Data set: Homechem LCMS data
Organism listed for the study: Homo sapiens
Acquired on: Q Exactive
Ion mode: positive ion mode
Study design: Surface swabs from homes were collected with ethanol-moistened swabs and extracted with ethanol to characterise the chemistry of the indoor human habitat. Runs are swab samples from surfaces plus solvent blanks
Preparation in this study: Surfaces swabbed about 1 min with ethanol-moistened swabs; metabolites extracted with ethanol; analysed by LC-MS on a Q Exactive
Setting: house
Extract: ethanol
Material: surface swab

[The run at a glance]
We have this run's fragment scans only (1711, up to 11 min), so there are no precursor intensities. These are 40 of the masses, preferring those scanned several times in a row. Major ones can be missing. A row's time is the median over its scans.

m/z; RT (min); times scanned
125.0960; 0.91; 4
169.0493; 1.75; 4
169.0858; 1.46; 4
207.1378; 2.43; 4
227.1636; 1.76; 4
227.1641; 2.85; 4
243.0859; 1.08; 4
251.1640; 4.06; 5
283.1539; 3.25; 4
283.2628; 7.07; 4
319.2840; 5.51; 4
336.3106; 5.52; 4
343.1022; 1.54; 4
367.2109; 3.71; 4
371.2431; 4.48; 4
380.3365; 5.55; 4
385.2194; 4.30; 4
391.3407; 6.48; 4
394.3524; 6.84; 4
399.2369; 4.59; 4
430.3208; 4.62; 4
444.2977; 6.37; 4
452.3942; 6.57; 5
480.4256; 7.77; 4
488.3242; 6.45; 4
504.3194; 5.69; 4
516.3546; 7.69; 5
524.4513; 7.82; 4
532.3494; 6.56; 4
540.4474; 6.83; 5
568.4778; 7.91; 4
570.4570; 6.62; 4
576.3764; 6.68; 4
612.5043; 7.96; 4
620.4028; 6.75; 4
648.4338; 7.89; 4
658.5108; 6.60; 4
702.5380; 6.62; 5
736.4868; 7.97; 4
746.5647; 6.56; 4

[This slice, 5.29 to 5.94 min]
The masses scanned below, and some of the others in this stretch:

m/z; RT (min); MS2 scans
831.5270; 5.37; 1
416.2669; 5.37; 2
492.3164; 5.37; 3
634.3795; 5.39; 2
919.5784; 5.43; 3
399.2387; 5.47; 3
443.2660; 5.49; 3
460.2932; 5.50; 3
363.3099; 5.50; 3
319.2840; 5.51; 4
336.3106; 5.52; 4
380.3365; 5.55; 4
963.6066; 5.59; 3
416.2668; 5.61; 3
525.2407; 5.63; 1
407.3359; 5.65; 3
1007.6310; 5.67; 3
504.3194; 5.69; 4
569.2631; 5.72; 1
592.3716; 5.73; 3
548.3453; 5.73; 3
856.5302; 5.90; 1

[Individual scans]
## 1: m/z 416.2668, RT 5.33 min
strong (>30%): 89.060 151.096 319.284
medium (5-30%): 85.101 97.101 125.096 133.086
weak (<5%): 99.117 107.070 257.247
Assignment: [M+NH4]+ of C18H38O7S; a weak lead is 2-[2-(2-dodecoxyethoxy)ethoxy]ethyl hydrogen sulfate, CCCCCCCCCCCCOCCOCCOCCOS(=O)(=O)O or something close to it. Estimated probability 0.69. Class: Organic sulfuric acids and derivatives.
Fragment ions:
- m/z 319.284 C18H39O4+
- m/z 151.096 C6H15O4+
- m/z 133.086 C6H13O3+
- m/z 107.070 C4H11O3+
- m/z 97.101 C7H13+
- m/z 89.060 C4H9O2+
- m/z 85.101 C6H13+

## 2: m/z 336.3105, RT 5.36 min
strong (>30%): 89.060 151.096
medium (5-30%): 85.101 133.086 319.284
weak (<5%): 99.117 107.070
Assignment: Likely Triethylene Glycol Monododecyl Ether, CCCCCCCCCCCCOCCOCCOCCO or a close isomer (C18H38O4, [M+NH4]+). Estimated probability 0.72. Class: Organooxygen compounds.
Fragment ions:
- m/z 319.284 C18H39O4+
- m/z 151.096 C6H15O4+
- m/z 107.070 C4H11O3+
- m/z 85.101 C6H13+

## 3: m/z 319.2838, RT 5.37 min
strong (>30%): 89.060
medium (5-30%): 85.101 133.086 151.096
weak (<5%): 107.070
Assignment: Comes out with scan 2, and the two masses fit one molecule, C18H38O4, as [M+NH4]+ there and [M+H]+ here. [M+H]+, C18H38O4, C(CCCCC)CCCCCCOCCOCCOCCO, Triethylene Glycol Monododecyl Ether [level 2] Chain isomers are possible.
Fragment ions:
- m/z 151.096 C6H15O4+
- m/z 107.070 C4H11O3+
- m/z 85.101 C6H13+

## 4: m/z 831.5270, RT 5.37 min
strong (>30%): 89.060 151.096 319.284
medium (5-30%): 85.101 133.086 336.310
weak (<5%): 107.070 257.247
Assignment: Low-mass fragments fit 133.086 C6H13O3+, 89.060 C4H9O2+, 85.101 C6H13+.

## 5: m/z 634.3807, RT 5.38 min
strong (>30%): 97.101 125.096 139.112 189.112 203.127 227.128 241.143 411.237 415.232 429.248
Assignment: Tentative composition C31H56NO12+.
Fragment ions:
- m/z 429.248 C22H37O8+
- m/z 415.232 C21H35O8+
- m/z 411.237 C22H35O7+
- m/z 241.143 C13H21O4+
- m/z 227.128 C12H19O4+
- m/z 203.127 C10H19O4+
- m/z 189.112 C9H17O4+
- m/z 139.112 C9H15O+
- m/z 97.101 C7H13+

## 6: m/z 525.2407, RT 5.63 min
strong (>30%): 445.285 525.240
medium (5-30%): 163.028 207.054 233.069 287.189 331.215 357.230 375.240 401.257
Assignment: Losses from the precursor: SO3 to 445.285.

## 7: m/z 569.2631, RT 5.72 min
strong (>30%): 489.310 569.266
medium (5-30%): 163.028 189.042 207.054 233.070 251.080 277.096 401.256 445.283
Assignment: Not annotated.

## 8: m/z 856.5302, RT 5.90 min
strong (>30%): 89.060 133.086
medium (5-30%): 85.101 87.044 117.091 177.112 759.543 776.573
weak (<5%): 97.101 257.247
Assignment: [M+NH4]+ of C38H78O17S; a weak lead is CCCCCCCCCCCCOCCOCCOCCOCCOCCOCCOCCOCCOCCOCCOCCOCCOCCOS(=O)(=O)O or something close to it. Estimated probability 0.53.
Fragment ions:
- m/z 759.543 C38H79O14+
- m/z 177.112 C8H17O4+
- m/z 133.086 C6H13O3+
- m/z 117.091 C6H13O2+
- m/z 89.060 C4H9O2+
- m/z 87.044 C4H7O2+
- m/z 85.101 C6H13+

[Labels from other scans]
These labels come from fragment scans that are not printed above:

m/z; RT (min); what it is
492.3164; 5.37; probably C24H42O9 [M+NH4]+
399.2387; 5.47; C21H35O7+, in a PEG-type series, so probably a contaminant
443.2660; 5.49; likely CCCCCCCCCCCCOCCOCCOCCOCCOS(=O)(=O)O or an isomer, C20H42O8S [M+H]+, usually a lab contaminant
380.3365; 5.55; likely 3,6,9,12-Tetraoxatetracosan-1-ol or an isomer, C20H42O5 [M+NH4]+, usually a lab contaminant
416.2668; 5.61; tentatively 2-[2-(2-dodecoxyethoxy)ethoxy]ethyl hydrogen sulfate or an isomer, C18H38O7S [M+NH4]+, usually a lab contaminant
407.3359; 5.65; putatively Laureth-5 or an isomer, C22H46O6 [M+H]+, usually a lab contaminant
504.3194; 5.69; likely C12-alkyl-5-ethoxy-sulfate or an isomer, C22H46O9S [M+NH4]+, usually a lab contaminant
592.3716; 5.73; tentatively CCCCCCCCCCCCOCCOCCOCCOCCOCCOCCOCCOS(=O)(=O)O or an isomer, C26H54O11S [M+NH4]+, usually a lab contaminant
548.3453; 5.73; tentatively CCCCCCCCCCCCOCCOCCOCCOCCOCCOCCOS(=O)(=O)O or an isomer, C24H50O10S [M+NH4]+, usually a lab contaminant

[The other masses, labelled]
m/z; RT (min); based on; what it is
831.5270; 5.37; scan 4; unlabelled
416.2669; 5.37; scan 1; tentatively 2-[2-(2-dodecoxyethoxy)ethoxy]ethyl hydrogen sulfate or an isomer, C18H38O7S [M+NH4]+, usually a lab contaminant
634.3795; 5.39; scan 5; tentatively C31H56NO12+
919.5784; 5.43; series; likely an ethoxylated polymer, in a series 44.026 Da apart in neutral mass
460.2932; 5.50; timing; probably [M+NH4]+ of the molecule that gives 443.2660 (likely CCCCCCCCCCCCOCCOCCOCCOCCOS(=O)(=O)O or an isomer), usually a lab contaminant
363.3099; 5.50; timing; probably [M+H]+ of the molecule that gives 380.3365 (likely 3,6,9,12-Tetraoxatetracosan-1-ol or an isomer), usually a lab contaminant
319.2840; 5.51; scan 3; putatively Triethylene Glycol Monododecyl Ether or an isomer, C18H38O4 [M+H]+, usually a lab contaminant
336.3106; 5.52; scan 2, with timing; probably [M+NH4]+ of the molecule that gives 319.2840 (putatively Triethylene Glycol Monododecyl Ether or an isomer), usually a lab contaminant
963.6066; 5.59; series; likely an ethoxylated polymer, in a series 44.026 Da apart in neutral mass
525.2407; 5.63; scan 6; unlabelled
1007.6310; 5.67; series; likely an ethoxylated polymer, in a series 44.026 Da apart in neutral mass
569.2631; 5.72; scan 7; unlabelled
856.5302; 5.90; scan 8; tentatively CCCCCCCCCCCCOCCOCCOCCOCCOCCOCCOCCOCCOCCOCCOCCOCCOCCOS(=O)(=O)O or an isomer, C38H78O17S [M+NH4]+, usually a lab contaminant

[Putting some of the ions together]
- At 5.49 min, 2 masses probably come from one molecule, likely CCCCCCCCCCCCOCCOCCOCCOCCOS(=O)(=O)O or an isomer (C20H42O8S), usually a lab contaminant: 443.2660 [M+H]+ and 460.2932 [M+NH4]+.
- At 5.51 min, 2 masses probably come from one molecule, putatively Triethylene Glycol Monododecyl Ether or an isomer (C18H38O4), usually a lab contaminant: 319.2840 [M+H]+ and 336.3106 [M+NH4]+.
- At 5.55 min, 2 masses probably come from one molecule, likely 3,6,9,12-Tetraoxatetracosan-1-ol or an isomer (C20H42O5), usually a lab contaminant: 380.3365 [M+NH4]+ and 363.3099 [M+H]+.